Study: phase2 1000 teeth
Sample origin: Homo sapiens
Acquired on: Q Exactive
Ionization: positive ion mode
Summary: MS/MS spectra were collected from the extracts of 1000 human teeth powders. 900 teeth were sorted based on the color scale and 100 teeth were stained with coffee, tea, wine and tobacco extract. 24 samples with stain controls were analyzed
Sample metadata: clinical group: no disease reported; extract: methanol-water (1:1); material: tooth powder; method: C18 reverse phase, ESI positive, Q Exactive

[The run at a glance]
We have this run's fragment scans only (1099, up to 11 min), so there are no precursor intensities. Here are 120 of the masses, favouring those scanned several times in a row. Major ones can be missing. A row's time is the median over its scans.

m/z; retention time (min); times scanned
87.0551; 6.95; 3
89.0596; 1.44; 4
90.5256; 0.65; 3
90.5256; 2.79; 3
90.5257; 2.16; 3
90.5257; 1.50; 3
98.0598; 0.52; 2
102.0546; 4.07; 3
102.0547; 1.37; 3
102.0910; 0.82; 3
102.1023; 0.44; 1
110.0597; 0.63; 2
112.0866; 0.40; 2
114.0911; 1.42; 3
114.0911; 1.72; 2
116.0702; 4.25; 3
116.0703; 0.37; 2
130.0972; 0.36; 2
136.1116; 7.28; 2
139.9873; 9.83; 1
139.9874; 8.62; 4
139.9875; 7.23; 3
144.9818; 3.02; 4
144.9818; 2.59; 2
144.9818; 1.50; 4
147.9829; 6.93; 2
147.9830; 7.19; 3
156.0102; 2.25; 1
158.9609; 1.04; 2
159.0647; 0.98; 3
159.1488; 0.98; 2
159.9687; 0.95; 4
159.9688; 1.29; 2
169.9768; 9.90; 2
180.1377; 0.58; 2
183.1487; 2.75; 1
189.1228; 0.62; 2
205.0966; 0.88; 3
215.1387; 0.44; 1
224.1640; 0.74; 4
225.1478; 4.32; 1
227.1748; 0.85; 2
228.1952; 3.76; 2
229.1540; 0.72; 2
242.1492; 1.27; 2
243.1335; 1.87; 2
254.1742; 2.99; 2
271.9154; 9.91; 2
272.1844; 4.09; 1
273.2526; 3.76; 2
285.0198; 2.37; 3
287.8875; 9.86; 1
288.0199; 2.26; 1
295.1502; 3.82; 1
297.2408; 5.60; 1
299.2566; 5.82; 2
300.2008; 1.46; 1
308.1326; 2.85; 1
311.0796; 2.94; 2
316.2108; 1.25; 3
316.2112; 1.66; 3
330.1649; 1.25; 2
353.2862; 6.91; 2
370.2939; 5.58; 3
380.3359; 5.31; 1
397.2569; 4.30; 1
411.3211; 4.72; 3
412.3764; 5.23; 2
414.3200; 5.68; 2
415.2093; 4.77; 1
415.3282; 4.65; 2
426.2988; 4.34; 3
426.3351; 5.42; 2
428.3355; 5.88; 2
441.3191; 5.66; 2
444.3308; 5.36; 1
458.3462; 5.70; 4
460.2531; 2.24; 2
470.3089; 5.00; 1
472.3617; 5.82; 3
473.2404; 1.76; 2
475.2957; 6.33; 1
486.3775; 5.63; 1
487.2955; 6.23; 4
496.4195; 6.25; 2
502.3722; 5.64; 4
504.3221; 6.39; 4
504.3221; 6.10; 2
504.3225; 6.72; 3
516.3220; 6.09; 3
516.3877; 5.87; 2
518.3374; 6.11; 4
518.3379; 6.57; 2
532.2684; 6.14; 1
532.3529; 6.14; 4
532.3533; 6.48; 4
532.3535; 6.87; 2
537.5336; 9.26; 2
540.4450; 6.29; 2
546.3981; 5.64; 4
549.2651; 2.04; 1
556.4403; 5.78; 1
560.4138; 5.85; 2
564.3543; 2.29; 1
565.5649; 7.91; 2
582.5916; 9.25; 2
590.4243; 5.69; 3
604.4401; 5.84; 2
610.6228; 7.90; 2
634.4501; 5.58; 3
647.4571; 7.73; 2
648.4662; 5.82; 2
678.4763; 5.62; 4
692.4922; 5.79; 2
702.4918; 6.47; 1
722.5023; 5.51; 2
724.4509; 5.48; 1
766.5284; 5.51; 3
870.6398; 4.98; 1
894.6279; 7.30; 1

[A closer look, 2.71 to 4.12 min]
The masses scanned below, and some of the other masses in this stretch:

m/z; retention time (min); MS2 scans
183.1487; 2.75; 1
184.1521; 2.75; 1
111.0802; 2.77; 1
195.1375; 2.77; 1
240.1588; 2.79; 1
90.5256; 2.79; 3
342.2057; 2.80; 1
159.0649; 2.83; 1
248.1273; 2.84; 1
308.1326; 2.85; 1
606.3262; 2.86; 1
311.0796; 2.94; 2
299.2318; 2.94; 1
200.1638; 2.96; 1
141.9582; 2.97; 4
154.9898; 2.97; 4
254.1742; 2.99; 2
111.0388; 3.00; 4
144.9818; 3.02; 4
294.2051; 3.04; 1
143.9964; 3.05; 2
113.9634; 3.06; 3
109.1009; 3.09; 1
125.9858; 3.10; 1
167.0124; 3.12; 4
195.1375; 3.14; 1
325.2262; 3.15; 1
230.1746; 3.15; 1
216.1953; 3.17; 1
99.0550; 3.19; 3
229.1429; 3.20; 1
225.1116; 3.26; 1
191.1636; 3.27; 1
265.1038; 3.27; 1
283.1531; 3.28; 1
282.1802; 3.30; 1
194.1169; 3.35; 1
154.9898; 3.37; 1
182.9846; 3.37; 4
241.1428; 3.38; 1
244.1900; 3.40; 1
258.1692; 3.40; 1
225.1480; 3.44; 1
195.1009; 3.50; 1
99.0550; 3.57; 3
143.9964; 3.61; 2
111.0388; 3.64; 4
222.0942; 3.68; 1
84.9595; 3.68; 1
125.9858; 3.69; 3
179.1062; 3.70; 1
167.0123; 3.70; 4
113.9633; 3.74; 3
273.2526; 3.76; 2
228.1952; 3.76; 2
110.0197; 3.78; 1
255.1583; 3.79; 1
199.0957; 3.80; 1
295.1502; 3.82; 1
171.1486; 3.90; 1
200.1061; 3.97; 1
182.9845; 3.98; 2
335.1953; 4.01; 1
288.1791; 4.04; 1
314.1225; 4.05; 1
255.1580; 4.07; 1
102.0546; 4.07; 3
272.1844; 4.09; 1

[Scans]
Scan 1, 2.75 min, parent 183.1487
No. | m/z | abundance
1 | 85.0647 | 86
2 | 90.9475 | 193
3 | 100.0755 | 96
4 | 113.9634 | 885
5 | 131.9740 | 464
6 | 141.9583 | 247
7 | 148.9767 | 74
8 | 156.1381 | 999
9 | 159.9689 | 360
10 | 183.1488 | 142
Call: Composition C10H19N2O+; not identified further. A better scan would help confirm this. Some main peaks are unassigned, so the spectrum may be mixed.

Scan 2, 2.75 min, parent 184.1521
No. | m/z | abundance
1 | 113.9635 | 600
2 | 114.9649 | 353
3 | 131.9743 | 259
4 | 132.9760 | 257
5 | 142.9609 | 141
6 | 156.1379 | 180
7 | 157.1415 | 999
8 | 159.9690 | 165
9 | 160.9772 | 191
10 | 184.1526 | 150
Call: Tentative composition C10H19N2O+. The selected precursor is its M+1 isotope peak.

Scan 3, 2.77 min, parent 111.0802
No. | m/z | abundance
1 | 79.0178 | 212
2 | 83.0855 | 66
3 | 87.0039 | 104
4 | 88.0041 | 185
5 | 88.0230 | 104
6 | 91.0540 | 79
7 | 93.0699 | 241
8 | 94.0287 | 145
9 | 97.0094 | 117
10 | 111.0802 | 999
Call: Ion C7H11O+, likely [M+H]+ of C7H10O; structure open.

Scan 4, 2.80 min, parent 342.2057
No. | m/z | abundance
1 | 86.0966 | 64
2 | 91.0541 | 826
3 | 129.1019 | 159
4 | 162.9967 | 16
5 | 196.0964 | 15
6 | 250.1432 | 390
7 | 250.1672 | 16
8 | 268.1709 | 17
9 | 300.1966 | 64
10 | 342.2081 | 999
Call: Low-mass fragments fit 129.1019 C6H13N2O+, 91.0541 C7H7+, 86.0966 C5H12N+.

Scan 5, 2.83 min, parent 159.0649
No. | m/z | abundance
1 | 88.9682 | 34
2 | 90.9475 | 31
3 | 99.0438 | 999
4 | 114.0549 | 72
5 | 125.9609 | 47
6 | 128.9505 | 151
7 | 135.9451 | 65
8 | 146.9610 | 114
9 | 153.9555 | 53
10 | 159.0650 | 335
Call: Tentative composition C7H11O4+.
Peaks:
99.0438 = C5H7O2+
159.0650 = C7H11O4+ precursor

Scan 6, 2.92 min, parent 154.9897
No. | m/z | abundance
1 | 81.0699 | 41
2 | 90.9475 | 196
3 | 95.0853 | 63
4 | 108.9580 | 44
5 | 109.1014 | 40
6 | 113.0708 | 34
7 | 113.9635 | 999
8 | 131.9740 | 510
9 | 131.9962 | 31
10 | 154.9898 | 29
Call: Reads as inorganic or metal-containing ion.

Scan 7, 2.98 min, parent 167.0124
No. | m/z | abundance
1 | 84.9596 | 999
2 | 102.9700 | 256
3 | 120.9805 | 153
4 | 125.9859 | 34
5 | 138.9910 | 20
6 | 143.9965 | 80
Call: Reads as inorganic or metal-containing ion.

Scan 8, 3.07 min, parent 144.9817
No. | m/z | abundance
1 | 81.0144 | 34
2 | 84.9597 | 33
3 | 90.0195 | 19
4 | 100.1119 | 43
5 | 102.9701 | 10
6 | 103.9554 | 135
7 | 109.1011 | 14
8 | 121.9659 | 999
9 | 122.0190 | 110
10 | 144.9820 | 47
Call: Reads as inorganic or metal-containing ion.

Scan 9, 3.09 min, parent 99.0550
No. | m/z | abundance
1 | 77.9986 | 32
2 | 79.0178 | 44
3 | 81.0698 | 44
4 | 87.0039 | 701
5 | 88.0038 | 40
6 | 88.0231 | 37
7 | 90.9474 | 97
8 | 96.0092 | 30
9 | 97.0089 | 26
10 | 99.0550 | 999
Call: Tentative composition C4H7N2O+.

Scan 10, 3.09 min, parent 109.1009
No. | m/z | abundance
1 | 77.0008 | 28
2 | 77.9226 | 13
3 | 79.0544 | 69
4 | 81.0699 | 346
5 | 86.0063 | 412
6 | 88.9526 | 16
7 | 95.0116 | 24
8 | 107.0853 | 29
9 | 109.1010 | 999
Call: Composition C8H13+; not identified further.
Peaks:
79.0544 = C6H7+
81.0699 = C6H9+
109.1010 = C8H13+ precursor
Structure candidates for C8H14O [M+H-H2O]+, most likely first:
bicyclo[4.2.0]octan-1-ol, OC12CCCCC1CC2 (6%)
1-prop-1-enylcyclopentan-1-ol, CC=CC1(O)CCCC1 (3%)
none of these (91%)

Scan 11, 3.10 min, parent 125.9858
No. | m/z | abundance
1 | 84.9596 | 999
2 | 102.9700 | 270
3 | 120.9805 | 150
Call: Likely calcium adduct ion: CaC3H4NO2+.

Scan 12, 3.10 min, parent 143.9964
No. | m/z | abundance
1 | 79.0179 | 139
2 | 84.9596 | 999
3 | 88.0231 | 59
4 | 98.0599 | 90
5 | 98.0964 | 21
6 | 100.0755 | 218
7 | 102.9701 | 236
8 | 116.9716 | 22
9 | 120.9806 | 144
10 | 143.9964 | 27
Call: Likely calcium adduct ion: CaC3H6NO3+.

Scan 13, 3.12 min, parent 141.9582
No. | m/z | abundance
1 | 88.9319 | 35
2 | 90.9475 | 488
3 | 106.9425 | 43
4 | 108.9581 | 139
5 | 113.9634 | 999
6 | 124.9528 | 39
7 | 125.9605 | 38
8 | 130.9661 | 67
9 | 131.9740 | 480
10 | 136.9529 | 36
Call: Reads as inorganic or metal-containing ion.

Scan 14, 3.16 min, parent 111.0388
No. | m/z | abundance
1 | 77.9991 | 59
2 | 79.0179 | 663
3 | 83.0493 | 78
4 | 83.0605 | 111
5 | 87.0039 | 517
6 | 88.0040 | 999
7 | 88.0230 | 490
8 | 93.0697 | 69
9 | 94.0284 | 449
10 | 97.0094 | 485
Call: Unassigned.

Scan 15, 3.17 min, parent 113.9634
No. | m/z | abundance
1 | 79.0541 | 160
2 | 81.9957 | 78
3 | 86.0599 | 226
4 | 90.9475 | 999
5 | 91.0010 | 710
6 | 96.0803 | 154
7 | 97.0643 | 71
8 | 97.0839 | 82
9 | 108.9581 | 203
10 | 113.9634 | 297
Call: Unassigned.

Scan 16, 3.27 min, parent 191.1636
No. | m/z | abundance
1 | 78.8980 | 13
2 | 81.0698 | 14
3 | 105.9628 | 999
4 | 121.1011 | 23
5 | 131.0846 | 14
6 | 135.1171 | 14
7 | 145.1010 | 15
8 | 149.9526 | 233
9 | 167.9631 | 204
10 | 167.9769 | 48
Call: Composition C10H23O3+; not identified further. A better scan would help confirm this. Some main peaks are unassigned, so the spectrum may be mixed.

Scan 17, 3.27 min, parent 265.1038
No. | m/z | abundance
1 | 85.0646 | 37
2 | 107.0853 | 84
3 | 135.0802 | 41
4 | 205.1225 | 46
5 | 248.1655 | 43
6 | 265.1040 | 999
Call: Tentative composition C12H18NaO5+.
Peaks:
85.0646 = C5H9O+
107.0853 = C8H11+
135.0802 = C9H11O+
265.1040 = C12H18NaO5+ precursor
Structure candidates for C12H18O5 [M+Na]+, most likely first:
CCOC(=O)C1CC2C(O)C1OC(=O)C2(C)C (14%)
none of these (86%)

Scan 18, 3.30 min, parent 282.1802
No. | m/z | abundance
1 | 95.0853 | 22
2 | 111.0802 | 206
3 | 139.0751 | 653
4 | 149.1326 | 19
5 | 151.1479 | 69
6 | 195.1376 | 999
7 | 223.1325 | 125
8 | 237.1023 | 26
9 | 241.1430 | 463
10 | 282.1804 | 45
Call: Low-mass fragments fit 151.1479 C11H19+, 111.0802 C7H11O+.

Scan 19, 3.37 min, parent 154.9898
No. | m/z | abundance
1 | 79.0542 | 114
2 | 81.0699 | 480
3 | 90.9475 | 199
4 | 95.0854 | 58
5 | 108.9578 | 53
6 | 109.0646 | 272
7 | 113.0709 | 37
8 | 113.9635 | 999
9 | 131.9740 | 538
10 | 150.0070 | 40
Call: Likely iron adduct ion: FeC4H7N2O+.

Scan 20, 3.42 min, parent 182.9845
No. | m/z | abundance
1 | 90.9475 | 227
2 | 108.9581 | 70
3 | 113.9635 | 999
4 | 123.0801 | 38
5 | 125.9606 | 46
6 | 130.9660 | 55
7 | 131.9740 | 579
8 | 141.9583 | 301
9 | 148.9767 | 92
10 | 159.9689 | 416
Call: Reads as inorganic or metal-containing ion.

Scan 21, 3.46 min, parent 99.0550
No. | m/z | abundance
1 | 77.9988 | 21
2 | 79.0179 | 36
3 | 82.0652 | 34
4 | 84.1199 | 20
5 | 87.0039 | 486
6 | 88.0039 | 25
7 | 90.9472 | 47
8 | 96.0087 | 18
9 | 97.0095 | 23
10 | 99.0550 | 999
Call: Tentative composition C4H7N2O+.

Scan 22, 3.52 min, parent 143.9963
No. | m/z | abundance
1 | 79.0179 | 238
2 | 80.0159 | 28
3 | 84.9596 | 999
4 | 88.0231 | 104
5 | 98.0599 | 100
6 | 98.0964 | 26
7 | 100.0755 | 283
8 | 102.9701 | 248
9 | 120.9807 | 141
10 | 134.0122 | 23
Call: Likely calcium adduct ion: CaC3H6NO3+.

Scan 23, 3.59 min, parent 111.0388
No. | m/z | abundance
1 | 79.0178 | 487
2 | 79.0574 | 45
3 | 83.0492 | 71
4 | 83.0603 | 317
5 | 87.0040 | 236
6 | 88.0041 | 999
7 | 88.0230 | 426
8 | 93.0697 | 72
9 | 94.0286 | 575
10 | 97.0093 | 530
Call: No confident match or formula.

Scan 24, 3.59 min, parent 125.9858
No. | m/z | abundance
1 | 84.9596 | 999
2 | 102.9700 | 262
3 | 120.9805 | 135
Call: Likely calcium adduct ion: CaC3H4NO2+.

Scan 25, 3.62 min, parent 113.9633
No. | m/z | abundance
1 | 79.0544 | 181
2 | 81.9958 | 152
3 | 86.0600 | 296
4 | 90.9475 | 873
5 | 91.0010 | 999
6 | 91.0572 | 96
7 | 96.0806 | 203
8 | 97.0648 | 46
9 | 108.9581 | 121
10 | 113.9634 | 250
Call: No annotation.

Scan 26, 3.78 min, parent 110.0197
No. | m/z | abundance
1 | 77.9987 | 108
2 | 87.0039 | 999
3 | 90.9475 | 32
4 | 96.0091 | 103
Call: Reads as inorganic or metal-containing ion.

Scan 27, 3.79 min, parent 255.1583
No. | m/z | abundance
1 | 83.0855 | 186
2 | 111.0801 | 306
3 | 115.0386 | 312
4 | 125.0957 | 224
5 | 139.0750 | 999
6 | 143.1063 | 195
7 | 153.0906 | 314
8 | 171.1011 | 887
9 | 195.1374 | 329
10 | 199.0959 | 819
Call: Composition C14H23O4+; not identified further.
Peaks:
83.0855 = C6H11+
111.0801 = C7H11O+
115.0386 = C5H7O3+
125.0957 = C8H13O+
139.0750 = C8H11O2+
143.1063 = C8H15O2+
153.0906 = C9H13O2+
171.1011 = C9H15O3+
195.1374 = C12H19O2+
199.0959 = C10H15O4+

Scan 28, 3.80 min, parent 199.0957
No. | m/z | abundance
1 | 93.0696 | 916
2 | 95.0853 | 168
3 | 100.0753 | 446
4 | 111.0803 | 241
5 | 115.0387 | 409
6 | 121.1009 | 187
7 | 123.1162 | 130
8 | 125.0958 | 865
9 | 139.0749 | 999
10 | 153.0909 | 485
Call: Composition C10H15O4+; not identified further.
Peaks:
93.0696 = C7H9+
95.0853 = C7H11+
111.0803 = C7H11O+
115.0387 = C5H7O3+
121.1009 = C9H13+
125.0958 = C8H13O+
139.0749 = C8H11O2+
153.0909 = C9H13O2+

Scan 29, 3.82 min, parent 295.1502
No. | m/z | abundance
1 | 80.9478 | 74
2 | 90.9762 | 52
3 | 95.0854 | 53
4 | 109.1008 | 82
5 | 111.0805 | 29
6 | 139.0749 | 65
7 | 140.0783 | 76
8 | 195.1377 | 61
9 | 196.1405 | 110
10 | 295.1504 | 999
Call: Composition C14H24NaO5+; not identified further. Another ion of the same compound would help confirm this.
Peaks:
95.0854 = C7H11+
109.1008 = C8H13+
111.0805 = C7H11O+
139.0749 = C8H11O2+
195.1377 = C12H19O2+
295.1504 = C14H24NaO5+ precursor

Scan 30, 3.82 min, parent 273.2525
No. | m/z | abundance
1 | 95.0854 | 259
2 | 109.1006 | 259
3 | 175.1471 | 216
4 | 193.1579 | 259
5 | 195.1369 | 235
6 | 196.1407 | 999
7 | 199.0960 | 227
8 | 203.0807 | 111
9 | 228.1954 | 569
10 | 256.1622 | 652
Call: Losses from the precursor: C2H7N to 228.1954.

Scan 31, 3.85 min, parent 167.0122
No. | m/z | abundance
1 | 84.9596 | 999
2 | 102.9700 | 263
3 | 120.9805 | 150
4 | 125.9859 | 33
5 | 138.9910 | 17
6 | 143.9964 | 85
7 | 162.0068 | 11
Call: Reads as inorganic or metal-containing ion.

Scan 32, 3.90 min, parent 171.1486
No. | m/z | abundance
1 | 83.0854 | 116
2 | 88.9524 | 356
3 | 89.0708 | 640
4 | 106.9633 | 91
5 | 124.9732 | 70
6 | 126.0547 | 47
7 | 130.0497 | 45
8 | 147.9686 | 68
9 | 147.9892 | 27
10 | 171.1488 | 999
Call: Ion C9H19N2O+, likely [M+H]+ of C9H18N2O; structure open.
Peaks:
83.0854 = C6H11+
89.0708 = C3H9N2O+
171.1488 = C9H19N2O+ precursor
Structure candidates for C9H18N2O [M+H]+, most likely first:
2-amino-N-cyclohexylpropanamide, CC(N)C(=O)NC1CCCCC1 (14%)
1-Cyclohexyl-3-ethylurea, CCNC(=O)NC1CCCCC1 (6%)
none of these (80%)

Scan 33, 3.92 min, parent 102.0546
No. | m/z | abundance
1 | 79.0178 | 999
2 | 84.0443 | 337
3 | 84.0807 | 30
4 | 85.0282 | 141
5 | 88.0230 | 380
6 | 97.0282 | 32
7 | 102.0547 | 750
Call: Ion C4H8NO2+, likely [M+H]+ of C4H7NO2; structure open.

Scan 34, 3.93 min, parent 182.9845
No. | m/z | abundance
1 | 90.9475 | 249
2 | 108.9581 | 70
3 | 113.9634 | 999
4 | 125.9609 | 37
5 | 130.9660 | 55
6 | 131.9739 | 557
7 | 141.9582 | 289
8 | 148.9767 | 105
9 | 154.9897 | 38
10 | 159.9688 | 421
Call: Reads as inorganic or metal-containing ion.

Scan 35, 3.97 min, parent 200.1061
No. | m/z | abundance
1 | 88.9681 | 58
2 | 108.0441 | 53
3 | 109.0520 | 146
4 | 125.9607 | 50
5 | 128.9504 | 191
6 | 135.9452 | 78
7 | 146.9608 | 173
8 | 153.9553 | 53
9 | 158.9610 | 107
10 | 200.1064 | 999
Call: Ion C13H14NO+, likely [M+H]+ of C13H13NO; structure open.

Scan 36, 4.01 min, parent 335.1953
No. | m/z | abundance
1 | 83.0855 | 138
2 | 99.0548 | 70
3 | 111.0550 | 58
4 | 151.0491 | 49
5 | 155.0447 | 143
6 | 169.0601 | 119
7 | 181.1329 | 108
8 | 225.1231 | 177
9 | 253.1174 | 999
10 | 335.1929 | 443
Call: Ion C18H27N2O4+, likely [M+H]+ of C18H26N2O4; structure open.
Peaks:
83.0855 = C6H11+
99.0548 = C4H7N2O+
111.0550 = C5H7N2O+
151.0491 = C7H7N2O2+
155.0447 = C6H7N2O3+
169.0601 = C7H9N2O3+
181.1329 = C10H17N2O+
225.1231 = C11H17N2O3+
253.1174 = C12H17N2O4+
335.1929 = C18H27N2O4+ precursor

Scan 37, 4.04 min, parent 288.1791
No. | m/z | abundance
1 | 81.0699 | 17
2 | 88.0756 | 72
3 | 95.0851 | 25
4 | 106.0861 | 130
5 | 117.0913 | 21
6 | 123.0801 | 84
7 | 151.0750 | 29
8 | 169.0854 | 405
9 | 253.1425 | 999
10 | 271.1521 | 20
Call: Composition C14H26NO5+; not identified further.
Peaks:
123.0801 = C8H11O+
169.0854 = C9H13O3+
253.1425 = C14H21O4+

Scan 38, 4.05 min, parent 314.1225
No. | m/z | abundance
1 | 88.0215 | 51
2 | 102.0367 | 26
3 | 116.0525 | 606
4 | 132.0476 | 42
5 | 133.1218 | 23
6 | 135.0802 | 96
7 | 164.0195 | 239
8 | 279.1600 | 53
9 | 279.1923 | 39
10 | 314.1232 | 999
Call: Low-mass fragments fit 135.0802 C9H11O+. Formula candidates: C15H24NO2S2+ 0.12.

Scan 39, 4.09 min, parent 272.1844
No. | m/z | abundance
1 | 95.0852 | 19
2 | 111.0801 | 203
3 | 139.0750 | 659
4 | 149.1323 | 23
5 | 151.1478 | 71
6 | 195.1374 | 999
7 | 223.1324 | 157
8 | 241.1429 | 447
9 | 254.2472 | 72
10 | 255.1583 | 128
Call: Composition C14H26NO4+; not identified further.
Peaks:
111.0801 = C7H11O+
139.0750 = C8H11O2+
151.1478 = C11H19+
195.1374 = C12H19O2+
223.1324 = C13H19O3+
241.1429 = C13H21O4+
255.1583 = C14H23O4+

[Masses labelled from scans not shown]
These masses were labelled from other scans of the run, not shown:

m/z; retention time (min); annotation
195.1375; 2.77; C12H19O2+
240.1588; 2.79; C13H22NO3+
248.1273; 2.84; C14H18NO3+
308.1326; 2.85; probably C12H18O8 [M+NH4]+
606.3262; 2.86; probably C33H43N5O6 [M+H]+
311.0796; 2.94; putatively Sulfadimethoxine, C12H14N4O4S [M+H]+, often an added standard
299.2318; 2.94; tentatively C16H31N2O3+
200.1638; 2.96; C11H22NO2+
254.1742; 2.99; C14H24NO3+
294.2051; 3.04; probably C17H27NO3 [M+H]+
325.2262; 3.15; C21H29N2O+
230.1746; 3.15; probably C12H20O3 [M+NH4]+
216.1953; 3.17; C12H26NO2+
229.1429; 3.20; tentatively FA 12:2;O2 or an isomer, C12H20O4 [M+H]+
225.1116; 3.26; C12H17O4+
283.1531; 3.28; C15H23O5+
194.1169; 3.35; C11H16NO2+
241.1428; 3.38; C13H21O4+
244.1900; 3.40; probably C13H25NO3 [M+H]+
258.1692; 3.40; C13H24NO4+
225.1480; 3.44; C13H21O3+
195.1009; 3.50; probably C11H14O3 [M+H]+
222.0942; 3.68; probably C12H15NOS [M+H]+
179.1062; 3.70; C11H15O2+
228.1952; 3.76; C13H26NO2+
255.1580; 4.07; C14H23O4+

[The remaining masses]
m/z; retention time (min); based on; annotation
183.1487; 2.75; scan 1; probably C10H19N2O+ (the spectrum may be mixed)
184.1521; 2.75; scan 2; perhaps an isotope peak of C10H19N2O+
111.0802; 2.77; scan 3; probably C7H10O [M+H]+
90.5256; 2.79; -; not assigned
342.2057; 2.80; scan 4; not assigned
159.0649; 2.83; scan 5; tentatively C7H11O4+
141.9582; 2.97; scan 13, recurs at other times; probably an inorganic or metal-containing ion (perhaps background, or a peak's tail)
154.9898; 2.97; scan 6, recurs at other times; probably an inorganic or metal-containing ion (perhaps background, or a peak's tail)
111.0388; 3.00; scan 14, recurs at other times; not assigned (perhaps background, or a peak's tail)
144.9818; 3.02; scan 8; probably an inorganic or metal-containing ion
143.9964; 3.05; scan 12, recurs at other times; probably a calcium adduct ion (perhaps background, or a peak's tail)
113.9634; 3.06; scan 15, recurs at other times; not assigned (perhaps background, or a peak's tail)
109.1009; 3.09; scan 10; C8H13+
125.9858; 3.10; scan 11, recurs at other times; probably a calcium adduct ion (perhaps background, or a peak's tail)
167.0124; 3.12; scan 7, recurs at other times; probably an inorganic or metal-containing ion (perhaps background, or a peak's tail)
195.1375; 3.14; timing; probably [M+H-H2O]+ of the molecule that gives 230.1746 (C12H20O3)
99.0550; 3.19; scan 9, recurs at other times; tentatively C4H7N2O+ (perhaps background, or a peak's tail)
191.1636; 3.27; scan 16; probably C10H23O3+ (the spectrum may be mixed)
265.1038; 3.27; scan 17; tentatively C12H18NaO5+
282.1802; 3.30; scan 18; not assigned
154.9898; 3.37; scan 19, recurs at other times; probably an iron adduct ion (perhaps background, or a peak's tail)
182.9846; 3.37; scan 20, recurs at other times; probably an inorganic or metal-containing ion (perhaps background, or a peak's tail)
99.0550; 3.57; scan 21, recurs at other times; tentatively C4H7N2O+ (perhaps background, or a peak's tail)
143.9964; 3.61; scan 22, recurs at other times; probably a calcium adduct ion (perhaps background, or a peak's tail)
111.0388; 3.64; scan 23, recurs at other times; not assigned (perhaps background, or a peak's tail)
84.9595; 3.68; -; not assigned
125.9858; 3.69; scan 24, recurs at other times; probably a calcium adduct ion (perhaps background, or a peak's tail)
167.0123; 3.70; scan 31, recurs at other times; probably an inorganic or metal-containing ion (perhaps background, or a peak's tail)
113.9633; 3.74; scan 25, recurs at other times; not assigned (perhaps background, or a peak's tail)
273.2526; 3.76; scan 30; not assigned
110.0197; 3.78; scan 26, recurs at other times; probably an inorganic or metal-containing ion (perhaps background, or a peak's tail)
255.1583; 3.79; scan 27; C14H23O4+
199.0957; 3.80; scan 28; C10H15O4+
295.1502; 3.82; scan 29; probably C14H24NaO5+
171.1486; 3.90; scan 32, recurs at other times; probably C9H18N2O [M+H]+ (perhaps background, or a peak's tail)
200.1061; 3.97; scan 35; probably C13H13NO [M+H]+
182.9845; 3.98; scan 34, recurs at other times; probably an inorganic or metal-containing ion (perhaps background, or a peak's tail)
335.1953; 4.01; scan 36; probably C18H26N2O4 [M+H]+
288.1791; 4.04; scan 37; C14H26NO5+
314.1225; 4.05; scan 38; not assigned
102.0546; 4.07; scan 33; probably C4H7NO2 [M+H]+
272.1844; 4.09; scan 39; C14H26NO4+

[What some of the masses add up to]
- At 3.15 min, 2 masses probably come from one molecule, C12H20O3: 230.1746 [M+NH4]+ and 195.1375 [M+H-H2O]+.